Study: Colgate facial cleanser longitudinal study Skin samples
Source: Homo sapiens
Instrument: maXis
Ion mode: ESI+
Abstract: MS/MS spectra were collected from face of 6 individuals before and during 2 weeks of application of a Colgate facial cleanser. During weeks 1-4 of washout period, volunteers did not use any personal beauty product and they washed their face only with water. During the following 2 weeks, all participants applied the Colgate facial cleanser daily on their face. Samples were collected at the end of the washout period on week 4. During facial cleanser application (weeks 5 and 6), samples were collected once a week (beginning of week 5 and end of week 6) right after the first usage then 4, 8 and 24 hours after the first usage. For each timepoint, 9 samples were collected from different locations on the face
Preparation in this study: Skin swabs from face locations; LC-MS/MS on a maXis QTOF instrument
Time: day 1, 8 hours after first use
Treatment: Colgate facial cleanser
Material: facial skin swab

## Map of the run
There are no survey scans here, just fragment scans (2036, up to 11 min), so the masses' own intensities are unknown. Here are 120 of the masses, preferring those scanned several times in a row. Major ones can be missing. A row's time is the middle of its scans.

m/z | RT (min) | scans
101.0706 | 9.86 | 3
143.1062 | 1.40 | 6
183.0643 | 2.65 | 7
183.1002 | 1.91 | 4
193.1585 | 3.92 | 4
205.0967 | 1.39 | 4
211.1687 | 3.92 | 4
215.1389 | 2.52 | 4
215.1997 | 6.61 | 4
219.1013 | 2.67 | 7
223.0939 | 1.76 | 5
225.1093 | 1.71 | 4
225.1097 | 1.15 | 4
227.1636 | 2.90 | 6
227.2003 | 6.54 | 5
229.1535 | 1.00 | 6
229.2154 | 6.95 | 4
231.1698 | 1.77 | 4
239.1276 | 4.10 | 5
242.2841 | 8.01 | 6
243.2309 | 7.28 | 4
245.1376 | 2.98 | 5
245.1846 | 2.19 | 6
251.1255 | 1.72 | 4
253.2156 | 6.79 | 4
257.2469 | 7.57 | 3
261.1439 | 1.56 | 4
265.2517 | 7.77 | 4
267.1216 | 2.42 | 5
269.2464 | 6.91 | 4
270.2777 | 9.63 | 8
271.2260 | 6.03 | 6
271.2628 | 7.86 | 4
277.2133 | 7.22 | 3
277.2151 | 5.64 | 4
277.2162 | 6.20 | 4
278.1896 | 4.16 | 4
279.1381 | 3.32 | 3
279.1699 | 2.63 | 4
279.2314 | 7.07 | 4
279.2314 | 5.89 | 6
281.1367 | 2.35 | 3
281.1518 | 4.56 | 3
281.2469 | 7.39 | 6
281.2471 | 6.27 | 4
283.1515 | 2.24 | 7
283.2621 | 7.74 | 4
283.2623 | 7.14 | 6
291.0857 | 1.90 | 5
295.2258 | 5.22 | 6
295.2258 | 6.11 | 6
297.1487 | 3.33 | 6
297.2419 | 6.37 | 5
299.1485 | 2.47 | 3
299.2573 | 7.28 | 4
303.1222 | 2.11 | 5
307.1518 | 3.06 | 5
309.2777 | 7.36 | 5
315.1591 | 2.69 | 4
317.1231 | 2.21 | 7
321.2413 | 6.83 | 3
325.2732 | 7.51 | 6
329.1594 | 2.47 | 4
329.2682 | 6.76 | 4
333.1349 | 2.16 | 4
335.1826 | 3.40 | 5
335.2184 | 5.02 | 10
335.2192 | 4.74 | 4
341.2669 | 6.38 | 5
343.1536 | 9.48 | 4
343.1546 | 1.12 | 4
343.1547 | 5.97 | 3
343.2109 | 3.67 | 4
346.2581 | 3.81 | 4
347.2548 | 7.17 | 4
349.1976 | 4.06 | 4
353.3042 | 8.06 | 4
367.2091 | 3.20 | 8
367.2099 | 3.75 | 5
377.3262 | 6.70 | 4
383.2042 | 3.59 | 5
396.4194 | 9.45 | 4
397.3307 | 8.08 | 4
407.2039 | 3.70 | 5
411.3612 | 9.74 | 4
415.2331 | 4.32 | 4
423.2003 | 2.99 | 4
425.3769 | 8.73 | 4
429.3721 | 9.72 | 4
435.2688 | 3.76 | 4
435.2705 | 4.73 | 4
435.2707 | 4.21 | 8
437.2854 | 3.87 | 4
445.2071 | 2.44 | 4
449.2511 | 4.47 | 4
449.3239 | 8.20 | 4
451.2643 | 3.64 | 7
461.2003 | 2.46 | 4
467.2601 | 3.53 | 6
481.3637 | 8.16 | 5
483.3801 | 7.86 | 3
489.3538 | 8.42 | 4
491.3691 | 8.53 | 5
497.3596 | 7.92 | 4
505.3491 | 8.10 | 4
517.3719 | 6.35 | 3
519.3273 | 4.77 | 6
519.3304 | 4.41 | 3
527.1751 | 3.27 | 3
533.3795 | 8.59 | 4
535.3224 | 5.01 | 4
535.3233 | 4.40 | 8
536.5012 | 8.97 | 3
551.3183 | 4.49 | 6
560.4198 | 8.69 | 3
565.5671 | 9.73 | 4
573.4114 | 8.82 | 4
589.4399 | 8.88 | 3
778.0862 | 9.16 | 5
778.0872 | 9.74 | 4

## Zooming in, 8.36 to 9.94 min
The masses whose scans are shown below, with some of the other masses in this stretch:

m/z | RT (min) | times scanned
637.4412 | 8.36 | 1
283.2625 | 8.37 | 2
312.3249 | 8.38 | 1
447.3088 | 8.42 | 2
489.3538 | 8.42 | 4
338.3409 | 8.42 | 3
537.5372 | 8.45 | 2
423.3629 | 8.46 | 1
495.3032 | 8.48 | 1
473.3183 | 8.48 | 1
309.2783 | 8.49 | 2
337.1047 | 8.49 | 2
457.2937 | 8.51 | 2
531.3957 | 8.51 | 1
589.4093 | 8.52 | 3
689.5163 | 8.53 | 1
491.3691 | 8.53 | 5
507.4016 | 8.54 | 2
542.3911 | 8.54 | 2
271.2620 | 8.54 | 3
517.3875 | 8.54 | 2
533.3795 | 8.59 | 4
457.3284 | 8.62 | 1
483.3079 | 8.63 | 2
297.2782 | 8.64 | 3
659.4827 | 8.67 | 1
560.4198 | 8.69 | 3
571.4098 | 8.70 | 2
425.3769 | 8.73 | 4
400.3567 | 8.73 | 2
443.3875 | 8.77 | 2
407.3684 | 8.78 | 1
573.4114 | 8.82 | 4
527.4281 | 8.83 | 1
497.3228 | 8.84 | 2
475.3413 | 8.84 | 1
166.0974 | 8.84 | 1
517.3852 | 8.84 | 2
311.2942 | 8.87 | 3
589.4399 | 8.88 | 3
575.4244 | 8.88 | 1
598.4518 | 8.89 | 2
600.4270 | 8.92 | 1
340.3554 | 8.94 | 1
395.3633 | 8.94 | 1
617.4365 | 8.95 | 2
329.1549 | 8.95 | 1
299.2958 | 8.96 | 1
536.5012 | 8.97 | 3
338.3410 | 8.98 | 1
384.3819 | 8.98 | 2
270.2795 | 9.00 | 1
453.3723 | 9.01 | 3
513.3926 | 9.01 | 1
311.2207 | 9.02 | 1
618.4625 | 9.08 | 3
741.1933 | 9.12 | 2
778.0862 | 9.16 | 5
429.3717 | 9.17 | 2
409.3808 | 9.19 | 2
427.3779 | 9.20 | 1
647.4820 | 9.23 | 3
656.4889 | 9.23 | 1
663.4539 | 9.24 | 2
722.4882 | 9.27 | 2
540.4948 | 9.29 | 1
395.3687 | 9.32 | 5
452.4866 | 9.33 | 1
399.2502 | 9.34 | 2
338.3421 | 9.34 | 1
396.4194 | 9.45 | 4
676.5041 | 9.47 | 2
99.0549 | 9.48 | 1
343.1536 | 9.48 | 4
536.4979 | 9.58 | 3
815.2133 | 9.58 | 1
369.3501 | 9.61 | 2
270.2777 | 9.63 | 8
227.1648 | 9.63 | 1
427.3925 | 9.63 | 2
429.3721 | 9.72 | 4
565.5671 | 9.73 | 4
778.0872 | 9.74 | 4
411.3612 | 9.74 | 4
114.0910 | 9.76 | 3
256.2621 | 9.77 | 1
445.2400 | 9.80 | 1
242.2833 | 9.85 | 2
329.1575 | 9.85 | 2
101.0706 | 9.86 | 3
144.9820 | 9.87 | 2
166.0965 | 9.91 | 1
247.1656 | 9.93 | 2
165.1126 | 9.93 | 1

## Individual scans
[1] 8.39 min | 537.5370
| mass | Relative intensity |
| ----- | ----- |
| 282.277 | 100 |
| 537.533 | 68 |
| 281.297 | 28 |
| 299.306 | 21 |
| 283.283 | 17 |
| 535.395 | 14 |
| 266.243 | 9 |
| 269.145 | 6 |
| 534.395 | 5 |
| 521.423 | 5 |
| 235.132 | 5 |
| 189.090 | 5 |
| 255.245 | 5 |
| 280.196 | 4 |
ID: [M+H]+ of C34H68N2O2; a weak lead is N-[2-(hexadecanoylamino)ethyl]hexadecanamide, CCCCCCCCCCCCCCCC(=O)NCCNC(=O)CCCCCCCCCCCCCCC or something close to it. Confidence 0.59. Likely class: Fatty Acyls. A better scan would help confirm this.
Fragment ions:
537.533 C34H69N2O2+ (precursor)
299.306 C18H39N2O+
282.277 C18H36NO+

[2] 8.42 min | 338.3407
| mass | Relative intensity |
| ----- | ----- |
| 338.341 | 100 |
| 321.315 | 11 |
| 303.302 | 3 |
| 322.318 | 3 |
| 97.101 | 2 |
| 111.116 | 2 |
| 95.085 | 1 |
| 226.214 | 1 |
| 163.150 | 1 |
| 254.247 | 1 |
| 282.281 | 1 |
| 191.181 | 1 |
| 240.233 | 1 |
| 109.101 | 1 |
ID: A weak lead: FA 22:1 amide, C22H43NO, [M+H]+. Confidence 0.50.
Fragment ions:
338.341 C22H44NO+ (precursor)
321.315 C22H41O+ (NH3 lost)
303.302 C22H39+ (H2O + NH3 lost)
254.247 C16H32NO+ (C6H12 lost)
240.233 C15H30NO+ (C7H14 lost)
111.116 C8H15+
109.101 C8H13+
97.101 C7H13+
95.085 C7H11+

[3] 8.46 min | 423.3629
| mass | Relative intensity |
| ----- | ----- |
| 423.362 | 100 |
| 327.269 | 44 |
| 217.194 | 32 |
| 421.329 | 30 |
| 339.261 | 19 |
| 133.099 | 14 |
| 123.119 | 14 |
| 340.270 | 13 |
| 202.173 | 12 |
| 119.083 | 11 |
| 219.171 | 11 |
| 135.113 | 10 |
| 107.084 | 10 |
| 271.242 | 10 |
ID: Tentative composition C30H47O+.

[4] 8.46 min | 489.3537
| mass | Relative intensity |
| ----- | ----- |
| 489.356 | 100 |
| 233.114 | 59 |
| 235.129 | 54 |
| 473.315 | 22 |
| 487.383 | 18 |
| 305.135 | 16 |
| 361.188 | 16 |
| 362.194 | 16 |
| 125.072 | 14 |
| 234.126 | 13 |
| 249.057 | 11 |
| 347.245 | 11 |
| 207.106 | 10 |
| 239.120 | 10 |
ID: Tentative composition C30H49O5+. A better scan would help confirm this. Much of the strong signal is not assigned to this ion.

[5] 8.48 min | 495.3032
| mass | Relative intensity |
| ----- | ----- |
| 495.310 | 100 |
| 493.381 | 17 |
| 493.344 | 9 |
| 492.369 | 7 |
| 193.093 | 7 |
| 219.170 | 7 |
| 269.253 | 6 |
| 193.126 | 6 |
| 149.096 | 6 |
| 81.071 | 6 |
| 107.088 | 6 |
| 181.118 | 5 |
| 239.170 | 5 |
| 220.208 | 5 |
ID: Tentative composition C24H48O8P+. A better scan would help confirm this.

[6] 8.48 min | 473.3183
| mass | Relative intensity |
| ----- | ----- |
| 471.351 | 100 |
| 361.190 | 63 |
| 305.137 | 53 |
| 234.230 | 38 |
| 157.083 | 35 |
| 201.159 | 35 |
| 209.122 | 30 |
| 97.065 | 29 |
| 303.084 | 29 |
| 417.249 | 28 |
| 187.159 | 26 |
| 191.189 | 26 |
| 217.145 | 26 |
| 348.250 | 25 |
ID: The ion is C29H46O3P+. A better scan would help confirm this. Much of the strong signal is not assigned to this ion.

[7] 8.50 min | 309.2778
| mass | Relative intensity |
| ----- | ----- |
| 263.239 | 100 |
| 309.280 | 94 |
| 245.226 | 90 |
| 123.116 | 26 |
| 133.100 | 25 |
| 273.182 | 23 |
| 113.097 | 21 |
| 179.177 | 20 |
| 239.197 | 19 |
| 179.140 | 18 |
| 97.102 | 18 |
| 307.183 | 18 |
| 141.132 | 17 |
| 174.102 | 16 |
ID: The ion is C20H37O2+.

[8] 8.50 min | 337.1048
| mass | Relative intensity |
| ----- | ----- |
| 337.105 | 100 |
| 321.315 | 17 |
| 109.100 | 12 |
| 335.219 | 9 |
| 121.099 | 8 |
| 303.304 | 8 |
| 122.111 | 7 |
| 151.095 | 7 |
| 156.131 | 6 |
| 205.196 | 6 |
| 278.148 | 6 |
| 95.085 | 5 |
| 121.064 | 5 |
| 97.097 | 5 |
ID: Tentative composition C18H18NaO5+. A better scan would help confirm this.

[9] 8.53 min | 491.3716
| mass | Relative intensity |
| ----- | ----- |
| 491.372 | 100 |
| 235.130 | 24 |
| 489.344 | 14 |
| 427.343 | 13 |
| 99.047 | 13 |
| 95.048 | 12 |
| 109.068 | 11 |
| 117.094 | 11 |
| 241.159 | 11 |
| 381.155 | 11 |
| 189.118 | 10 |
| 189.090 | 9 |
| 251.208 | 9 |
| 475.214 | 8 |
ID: Tentative composition C30H51O5+. A better scan would help confirm this.

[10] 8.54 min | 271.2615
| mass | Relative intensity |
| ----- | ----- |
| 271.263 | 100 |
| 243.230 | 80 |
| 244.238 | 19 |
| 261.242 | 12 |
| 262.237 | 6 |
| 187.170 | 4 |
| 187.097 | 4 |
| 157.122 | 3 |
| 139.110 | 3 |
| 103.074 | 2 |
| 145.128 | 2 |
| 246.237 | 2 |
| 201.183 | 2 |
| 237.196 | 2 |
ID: C17H35O2+; most likely C17H34O2 as [M+H]+. No structure assigned. Confidence 0.96. Likely class: Fatty Acyls.
Fragment ions:
271.263 C17H35O2+ (precursor)
243.230 C15H31O2+ (C2H4 lost)
187.170 C11H23O2+ (C6H12 lost)

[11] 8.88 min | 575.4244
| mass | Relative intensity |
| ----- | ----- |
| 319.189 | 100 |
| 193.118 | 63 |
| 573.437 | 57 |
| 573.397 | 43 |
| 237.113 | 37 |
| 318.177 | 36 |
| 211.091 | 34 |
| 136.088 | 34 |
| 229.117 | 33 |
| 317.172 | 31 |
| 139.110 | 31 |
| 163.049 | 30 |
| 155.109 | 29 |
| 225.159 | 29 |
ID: Tentative composition C35H59O6+. A better scan would help confirm this.

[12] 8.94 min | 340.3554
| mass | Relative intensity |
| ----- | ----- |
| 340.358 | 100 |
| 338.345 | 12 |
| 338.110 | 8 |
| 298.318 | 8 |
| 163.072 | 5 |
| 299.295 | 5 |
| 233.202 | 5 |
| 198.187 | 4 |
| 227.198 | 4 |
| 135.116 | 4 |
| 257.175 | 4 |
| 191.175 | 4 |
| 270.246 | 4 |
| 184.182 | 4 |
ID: Tentative composition C22H46NO+. A better scan would help confirm this.

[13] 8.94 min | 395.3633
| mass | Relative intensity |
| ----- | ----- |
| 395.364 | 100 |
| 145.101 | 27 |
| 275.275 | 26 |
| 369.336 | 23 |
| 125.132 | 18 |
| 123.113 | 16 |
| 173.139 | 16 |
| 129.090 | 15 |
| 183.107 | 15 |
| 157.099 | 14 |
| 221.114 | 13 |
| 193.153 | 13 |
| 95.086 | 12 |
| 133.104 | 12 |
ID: Tentative composition C29H47+. A better scan would help confirm this. Much of the strong signal is not assigned to this ion.

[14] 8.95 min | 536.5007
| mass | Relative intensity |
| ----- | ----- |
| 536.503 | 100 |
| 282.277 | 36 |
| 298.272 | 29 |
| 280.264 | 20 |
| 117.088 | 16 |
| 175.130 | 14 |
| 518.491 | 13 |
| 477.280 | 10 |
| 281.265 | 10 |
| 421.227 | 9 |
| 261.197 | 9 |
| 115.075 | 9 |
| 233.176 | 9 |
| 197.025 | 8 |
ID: Tentative composition C34H66NO3+.

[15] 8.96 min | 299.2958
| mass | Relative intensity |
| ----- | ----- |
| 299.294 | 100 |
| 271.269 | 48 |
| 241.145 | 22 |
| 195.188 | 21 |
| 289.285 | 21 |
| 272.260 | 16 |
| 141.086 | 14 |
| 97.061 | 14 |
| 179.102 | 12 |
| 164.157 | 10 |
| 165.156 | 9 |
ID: The ion is C19H39O2+. A better scan would help confirm this. Much of the strong signal is not assigned to this ion.

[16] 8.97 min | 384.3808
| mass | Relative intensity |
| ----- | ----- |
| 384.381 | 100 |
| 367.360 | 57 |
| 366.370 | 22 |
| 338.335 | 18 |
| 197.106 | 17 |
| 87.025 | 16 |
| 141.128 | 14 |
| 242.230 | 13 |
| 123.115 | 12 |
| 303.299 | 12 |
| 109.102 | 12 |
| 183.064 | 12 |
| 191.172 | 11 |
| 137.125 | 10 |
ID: C24H50NO2+; most likely C24H49NO2 as [M+H]+. No structure assigned.

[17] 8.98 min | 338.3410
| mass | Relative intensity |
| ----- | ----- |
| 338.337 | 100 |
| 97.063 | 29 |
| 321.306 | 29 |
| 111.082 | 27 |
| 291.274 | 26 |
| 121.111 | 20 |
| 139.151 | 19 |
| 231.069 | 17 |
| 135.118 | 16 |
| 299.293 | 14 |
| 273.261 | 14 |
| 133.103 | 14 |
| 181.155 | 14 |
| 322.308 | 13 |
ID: Tentative composition C22H44NO+.

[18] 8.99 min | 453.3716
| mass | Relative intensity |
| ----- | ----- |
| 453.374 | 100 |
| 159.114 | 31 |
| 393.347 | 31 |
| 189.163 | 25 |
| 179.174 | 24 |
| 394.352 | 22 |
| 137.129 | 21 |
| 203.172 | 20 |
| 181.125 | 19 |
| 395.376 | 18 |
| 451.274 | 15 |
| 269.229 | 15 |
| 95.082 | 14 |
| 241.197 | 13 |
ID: The ion is C31H49O2+. Much of the strong signal is not assigned to this ion.

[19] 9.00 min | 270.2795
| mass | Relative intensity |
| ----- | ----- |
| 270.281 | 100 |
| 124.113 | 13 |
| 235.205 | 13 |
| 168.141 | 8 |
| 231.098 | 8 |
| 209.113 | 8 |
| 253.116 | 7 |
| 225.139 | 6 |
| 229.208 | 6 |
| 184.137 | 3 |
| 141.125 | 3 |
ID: Tentative composition C17H36NO+. A better scan would help confirm this.

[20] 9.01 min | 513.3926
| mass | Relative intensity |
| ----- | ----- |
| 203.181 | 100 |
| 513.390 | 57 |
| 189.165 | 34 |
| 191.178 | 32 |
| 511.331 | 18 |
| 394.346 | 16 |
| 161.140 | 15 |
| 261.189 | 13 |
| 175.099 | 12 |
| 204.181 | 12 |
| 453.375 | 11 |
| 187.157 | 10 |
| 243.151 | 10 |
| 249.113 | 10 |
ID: Tentative composition C33H53O4+.

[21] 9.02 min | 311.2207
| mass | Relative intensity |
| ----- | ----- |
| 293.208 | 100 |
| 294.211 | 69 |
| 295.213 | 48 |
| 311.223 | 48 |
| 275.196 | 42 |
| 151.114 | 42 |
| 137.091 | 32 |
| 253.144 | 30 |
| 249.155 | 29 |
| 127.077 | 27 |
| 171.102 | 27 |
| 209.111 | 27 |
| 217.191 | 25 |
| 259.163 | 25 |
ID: Tentative composition C18H31O4+.

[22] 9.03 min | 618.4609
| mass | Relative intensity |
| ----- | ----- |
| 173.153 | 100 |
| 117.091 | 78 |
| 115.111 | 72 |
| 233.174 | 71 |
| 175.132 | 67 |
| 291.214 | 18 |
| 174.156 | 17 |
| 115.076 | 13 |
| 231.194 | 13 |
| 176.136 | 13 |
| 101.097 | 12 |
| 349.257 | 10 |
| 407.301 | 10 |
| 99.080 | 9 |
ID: Fragments with one fitting formula: 101.097 C6H13O+. Ranked ion formulas (unconfirmed): C33H64NO9+ 0.09. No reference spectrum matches.

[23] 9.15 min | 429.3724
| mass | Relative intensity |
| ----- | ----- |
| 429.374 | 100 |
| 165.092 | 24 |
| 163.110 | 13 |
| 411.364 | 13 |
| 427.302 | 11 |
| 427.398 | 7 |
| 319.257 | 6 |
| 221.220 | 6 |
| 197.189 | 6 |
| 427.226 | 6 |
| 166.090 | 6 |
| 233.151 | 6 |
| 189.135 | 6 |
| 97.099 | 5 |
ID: The ion is C29H49O2+.

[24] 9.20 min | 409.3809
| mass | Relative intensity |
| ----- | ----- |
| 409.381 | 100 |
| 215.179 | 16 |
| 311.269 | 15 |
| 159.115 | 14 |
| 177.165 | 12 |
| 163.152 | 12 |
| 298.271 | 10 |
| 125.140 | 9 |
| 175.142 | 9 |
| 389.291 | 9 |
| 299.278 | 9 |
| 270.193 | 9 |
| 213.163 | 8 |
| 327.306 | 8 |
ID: Tentative composition C30H49+. A better scan would help confirm this.

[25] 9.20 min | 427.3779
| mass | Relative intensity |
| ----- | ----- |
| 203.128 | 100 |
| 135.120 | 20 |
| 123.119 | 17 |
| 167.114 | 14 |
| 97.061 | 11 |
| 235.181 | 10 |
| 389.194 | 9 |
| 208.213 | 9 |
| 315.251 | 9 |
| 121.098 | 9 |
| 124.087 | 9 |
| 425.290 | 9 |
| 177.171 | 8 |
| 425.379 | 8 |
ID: C26H51O4+; most likely C26H50O4 as [M+H]+. No structure assigned. Confidence 0.71. Likely class: Fatty Acyls.
Fragment ions:
315.251 C18H35O4+ (C8H16 lost)
203.128 C10H19O4+

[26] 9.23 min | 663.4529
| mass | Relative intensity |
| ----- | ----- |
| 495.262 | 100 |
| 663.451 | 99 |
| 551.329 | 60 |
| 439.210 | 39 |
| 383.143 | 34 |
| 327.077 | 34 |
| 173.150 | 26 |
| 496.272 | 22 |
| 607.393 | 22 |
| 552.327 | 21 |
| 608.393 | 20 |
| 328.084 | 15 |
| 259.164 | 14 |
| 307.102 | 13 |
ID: Tentatively Tris(2,4-di-tert-butylphenyl)phosphate, CC(C)(C)c1ccc(OP(=O)(Oc2ccc(C(C)(C)C)cc2C(C)(C)C)Oc2ccc(C(C)(C)C)cc2C(C)(C)C)c(C(C)(C)C)c1 (C42H63O4P, [M+H]+). Confidence 0.53. Likely class: Organic phosphoric acids and derivatives.
Fragment ions:
663.451 C42H64O4P+ (precursor)
607.393 C38H56O4P+ (C4H8 lost)
551.329 C34H48O4P+ (C8H16 lost)
495.262 C30H40O4P+ (C12H24 lost)
Ranked candidates for C42H63O4P [M+H]+:
Tris(2,4-di-tert-butylphenyl)phosphate, CC(C)(C)c1ccc(OP(=O)(Oc2ccc(C(C)(C)C)cc2C(C)(C)C)Oc2ccc(C(C)(C)C)cc2C(C)(C)C)c(C(C)(C)C)c1 0.53
tris(2,6-ditert-butylphenyl) phosphate, CC(C)(C)c1cccc(C(C)(C)C)c1OP(=O)(Oc1c(C(C)(C)C)cccc1C(C)(C)C)Oc1c(C(C)(C)C)cccc1C(C)(C)C 0.05
something else 0.42

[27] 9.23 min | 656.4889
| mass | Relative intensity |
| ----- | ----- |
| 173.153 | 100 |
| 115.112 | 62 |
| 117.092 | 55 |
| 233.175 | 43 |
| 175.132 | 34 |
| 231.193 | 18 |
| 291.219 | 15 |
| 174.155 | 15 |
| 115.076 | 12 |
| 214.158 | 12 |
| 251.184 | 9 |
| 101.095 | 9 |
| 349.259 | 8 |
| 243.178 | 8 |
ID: C33H70NO11+; most likely C33H66O11 as [M+NH4]+. No structure assigned. Confidence 0.86.
Fragment ions:
349.259 C18H37O6+
251.184 C12H27O5+
233.175 C12H25O4+
214.158 C15H20N+
175.132 C9H19O3+
173.153 C10H21O2+
117.092 C6H13O2+
115.112 C7H15O+
115.076 C6H11O2+

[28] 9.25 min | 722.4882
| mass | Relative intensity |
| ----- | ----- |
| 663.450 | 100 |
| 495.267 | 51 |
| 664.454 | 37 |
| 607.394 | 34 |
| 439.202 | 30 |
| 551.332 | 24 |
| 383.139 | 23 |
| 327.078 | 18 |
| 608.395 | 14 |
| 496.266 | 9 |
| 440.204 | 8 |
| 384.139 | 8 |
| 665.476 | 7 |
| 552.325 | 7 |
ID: Tentative composition C44H69NO5P+. Confidence 0.58.
Fragment ions:
663.450 C42H64O4P+ (C2H5NO lost)
552.325 C33H47NO4P+ (C11H22O lost)
551.332 C34H48O4P+ (C10H21NO lost)
495.267 C30H40O4P+
439.202 C26H32O4P+

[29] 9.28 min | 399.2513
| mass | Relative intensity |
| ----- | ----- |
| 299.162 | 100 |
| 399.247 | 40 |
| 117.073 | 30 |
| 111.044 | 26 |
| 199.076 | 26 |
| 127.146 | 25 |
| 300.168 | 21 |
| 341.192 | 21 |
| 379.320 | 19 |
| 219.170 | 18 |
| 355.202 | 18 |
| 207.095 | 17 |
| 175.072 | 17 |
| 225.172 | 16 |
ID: Tentatively Tri(butoxyethyl)phosphate, CCCCOCCOP(=O)(OCCOCCCC)OCCOCCCC (C18H39O7P, [M+H]+).

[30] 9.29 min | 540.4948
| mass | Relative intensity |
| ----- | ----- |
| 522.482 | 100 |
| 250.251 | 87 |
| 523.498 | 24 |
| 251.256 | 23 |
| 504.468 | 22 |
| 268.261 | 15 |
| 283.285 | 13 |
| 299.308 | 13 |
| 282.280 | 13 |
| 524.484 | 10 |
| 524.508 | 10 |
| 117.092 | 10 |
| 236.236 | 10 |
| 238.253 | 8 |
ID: The ion is C33H66NO4+.

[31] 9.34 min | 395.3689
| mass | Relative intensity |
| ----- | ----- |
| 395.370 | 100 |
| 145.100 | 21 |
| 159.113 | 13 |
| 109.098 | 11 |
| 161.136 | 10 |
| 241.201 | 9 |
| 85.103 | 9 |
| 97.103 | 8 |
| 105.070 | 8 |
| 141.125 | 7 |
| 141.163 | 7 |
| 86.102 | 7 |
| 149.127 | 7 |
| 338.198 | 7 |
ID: Tentative composition C29H47+. A better scan would help confirm this.

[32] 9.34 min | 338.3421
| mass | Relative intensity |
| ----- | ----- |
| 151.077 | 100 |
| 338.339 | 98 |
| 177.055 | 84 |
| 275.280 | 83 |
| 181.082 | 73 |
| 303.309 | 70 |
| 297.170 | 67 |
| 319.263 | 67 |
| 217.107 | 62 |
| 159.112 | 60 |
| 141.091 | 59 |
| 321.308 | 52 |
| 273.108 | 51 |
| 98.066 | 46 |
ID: The ion is C22H44NO+. A better scan would help confirm this. Much of the strong signal is not assigned to this ion.

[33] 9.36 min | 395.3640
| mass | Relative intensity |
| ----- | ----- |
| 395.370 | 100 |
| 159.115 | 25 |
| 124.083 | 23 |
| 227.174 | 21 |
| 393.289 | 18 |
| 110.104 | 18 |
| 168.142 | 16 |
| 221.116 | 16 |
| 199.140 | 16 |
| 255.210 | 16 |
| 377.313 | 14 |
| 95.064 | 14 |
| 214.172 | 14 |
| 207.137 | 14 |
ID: Tentative composition C29H47+. A better scan would help confirm this. Much of the strong signal is not assigned to this ion.

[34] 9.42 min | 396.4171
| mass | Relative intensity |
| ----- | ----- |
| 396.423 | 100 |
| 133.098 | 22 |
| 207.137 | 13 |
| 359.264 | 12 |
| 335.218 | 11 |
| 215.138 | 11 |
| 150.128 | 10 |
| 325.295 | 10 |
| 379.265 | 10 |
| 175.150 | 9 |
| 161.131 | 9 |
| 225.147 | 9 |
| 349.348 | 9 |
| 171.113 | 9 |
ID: Tentative composition C26H54NO+. A better scan would help confirm this.

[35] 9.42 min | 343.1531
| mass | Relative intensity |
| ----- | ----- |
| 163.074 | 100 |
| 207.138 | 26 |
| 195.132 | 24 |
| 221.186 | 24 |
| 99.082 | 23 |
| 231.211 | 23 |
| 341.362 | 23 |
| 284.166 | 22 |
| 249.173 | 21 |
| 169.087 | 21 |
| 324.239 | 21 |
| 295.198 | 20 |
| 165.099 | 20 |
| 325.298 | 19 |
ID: Tentatively Di(propylene glycol) dibenzoate, CC(COCC(C)OC(=O)c1ccccc1)OC(=O)c1ccccc1 (C20H22O5, [M+H]+). Much of the strong signal is not assigned to this ion.

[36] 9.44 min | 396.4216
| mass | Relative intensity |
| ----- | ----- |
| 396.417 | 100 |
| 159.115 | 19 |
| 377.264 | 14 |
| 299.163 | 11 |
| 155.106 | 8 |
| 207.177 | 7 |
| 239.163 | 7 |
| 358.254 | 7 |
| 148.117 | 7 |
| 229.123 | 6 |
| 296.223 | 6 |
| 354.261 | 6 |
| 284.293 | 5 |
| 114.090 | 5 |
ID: Tentative composition C26H54NO+. A better scan would help confirm this.

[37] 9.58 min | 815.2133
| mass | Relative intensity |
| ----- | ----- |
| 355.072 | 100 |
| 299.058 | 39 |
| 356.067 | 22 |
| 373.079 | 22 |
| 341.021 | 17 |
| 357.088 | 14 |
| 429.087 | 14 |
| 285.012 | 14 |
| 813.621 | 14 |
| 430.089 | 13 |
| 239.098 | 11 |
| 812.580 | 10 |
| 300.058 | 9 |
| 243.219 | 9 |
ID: Likely siloxane background ion. A better scan would help confirm this. Confidence 0.93.

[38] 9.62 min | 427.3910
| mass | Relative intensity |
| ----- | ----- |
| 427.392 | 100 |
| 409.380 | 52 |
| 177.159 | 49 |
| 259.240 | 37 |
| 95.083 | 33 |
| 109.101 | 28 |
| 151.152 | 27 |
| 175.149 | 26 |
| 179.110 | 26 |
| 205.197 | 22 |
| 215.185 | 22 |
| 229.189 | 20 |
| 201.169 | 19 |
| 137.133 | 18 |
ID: The ion is C30H51O+. Much of the strong signal is not assigned to this ion.

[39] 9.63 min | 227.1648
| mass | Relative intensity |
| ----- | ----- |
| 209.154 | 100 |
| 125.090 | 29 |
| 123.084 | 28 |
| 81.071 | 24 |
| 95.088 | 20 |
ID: C13H23O3+; most likely C13H22O3 as [M+H]+. No structure assigned. Confidence 0.72.
Fragment ions:
209.154 C13H21O2+ (H2O lost)
81.071 C6H9+ (C7H14O3 lost)
Ranked candidates for C13H22O3 [M+H]+:
CC12CCC(O)C(C)(C)C13CCC(C2)OO3 0.15
CC(C)C=C1C(=O)OC(C(C)(C)C)OC1C 0.05
5-methylidene-2,6-bis(2-methylpropyl)-1,3-dioxan-4-one, C=C1C(=O)OC(CC(C)C)OC1CC(C)C 0.04
something else 0.76

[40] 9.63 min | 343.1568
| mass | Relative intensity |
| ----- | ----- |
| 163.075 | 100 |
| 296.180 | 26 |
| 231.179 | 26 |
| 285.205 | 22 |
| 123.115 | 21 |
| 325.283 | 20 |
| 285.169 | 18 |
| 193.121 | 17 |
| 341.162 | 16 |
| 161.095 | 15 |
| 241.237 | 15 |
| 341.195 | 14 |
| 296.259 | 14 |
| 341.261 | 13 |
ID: Ranked ion formulas (unconfirmed): C17H27O5S+ 0.13. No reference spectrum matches.

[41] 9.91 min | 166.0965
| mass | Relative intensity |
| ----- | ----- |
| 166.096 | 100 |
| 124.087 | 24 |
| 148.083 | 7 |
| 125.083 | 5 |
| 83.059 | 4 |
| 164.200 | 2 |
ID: C8H12N3O+; most likely C8H11N3O as [M+H]+. No structure assigned. Confidence 0.99.
Fragment ions:
166.096 C8H12N3O+ (precursor)
124.087 C6H10N3+ (C2H2O lost)

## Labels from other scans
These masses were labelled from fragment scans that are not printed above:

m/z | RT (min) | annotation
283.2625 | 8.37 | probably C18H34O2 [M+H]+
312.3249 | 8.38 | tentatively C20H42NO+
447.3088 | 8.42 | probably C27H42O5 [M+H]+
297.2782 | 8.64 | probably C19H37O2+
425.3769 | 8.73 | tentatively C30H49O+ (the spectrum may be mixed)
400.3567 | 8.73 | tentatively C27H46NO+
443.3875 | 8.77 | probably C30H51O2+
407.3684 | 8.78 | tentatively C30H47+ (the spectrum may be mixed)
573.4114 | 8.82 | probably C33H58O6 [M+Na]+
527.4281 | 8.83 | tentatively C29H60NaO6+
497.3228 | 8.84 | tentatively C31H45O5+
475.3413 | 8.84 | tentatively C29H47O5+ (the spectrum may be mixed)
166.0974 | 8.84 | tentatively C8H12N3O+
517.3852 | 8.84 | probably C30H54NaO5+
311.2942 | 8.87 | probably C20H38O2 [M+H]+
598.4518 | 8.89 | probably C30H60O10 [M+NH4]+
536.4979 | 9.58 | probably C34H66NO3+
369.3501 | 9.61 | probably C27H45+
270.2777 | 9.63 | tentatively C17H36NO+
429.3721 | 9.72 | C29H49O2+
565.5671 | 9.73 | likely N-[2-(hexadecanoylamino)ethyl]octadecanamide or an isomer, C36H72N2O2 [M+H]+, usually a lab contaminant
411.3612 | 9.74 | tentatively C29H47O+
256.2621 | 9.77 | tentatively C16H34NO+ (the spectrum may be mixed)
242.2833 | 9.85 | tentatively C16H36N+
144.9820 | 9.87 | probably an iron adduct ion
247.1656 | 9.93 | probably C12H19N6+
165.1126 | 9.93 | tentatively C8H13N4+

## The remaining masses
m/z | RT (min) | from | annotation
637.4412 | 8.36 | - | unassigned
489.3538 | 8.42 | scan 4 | tentatively C30H49O5+ (the spectrum may be mixed)
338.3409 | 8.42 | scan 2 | tentatively FA 22:1 amide, C22H43NO [M+H]+, usually a lab contaminant
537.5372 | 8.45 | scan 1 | tentatively N-[2-(hexadecanoylamino)ethyl]hexadecanamide or an isomer, C34H68N2O2 [M+H]+, usually a lab contaminant
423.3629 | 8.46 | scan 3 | tentatively C30H47O+
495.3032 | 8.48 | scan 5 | tentatively C24H48O8P+
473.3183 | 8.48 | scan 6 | probably C29H46O3P+ (the spectrum may be mixed)
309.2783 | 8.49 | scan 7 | probably C20H37O2+
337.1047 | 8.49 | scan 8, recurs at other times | tentatively C18H18NaO5+ (perhaps background, or a peak's tail)
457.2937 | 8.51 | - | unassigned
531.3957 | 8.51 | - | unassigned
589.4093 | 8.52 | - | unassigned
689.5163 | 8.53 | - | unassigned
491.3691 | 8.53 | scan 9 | tentatively C30H51O5+
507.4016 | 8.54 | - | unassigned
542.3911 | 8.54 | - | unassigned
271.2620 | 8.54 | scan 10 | probably C17H34O2 [M+H]+
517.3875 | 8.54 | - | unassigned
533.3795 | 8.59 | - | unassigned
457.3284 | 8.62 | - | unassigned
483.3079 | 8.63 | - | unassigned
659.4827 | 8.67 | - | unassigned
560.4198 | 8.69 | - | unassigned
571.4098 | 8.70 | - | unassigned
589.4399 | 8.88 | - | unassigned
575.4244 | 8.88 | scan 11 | tentatively C35H59O6+
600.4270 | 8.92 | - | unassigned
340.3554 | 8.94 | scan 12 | tentatively C22H46NO+
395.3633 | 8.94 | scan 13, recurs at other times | tentatively C29H47+ (the spectrum may be mixed) (perhaps background, or a peak's tail)
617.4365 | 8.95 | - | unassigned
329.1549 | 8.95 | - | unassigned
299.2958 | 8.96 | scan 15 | probably C19H39O2+ (the spectrum may be mixed)
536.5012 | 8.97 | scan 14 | tentatively C34H66NO3+
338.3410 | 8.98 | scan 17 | tentatively C22H44NO+
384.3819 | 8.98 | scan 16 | probably C24H49NO2 [M+H]+
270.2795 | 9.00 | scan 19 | tentatively C17H36NO+
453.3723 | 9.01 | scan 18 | probably C31H49O2+ (the spectrum may be mixed)
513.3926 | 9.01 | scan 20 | tentatively C33H53O4+
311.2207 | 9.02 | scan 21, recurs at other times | tentatively C18H31O4+ (perhaps background, or a peak's tail)
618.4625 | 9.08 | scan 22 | unassigned
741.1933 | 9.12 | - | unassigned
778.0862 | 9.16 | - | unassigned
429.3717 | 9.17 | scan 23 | probably C29H49O2+
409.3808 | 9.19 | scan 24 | tentatively C30H49+
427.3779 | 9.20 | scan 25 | probably C26H50O4 [M+H]+
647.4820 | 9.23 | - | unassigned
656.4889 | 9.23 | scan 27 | probably C33H66O11 [M+NH4]+
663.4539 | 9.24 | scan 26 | tentatively Tris(2,4-di-tert-butylphenyl)phosphate, C42H63O4P [M+H]+, usually a lab contaminant
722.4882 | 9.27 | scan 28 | tentatively C44H69NO5P+
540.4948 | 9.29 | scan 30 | probably C33H66NO4+
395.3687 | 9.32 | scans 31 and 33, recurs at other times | tentatively C29H47+ (perhaps background, or a peak's tail)
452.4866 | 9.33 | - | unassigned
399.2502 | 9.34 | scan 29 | tentatively Tri(butoxyethyl)phosphate, C18H39O7P [M+H]+, usually a lab contaminant
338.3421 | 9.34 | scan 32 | probably C22H44NO+ (the spectrum may be mixed)
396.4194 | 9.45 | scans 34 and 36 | tentatively C26H54NO+
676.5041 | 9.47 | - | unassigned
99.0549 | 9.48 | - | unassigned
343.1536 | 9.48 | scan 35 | tentatively Di(propylene glycol) dibenzoate, C20H22O5 [M+H]+ (the spectrum may be mixed), usually a lab contaminant
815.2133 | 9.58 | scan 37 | probably a siloxane background ion
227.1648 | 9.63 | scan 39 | probably C13H22O3 [M+H]+
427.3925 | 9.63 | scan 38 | probably C30H51O+ (the spectrum may be mixed)
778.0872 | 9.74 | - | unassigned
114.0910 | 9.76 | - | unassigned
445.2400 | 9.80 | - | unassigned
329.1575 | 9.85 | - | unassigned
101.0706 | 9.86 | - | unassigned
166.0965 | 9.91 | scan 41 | probably C8H11N3O [M+H]+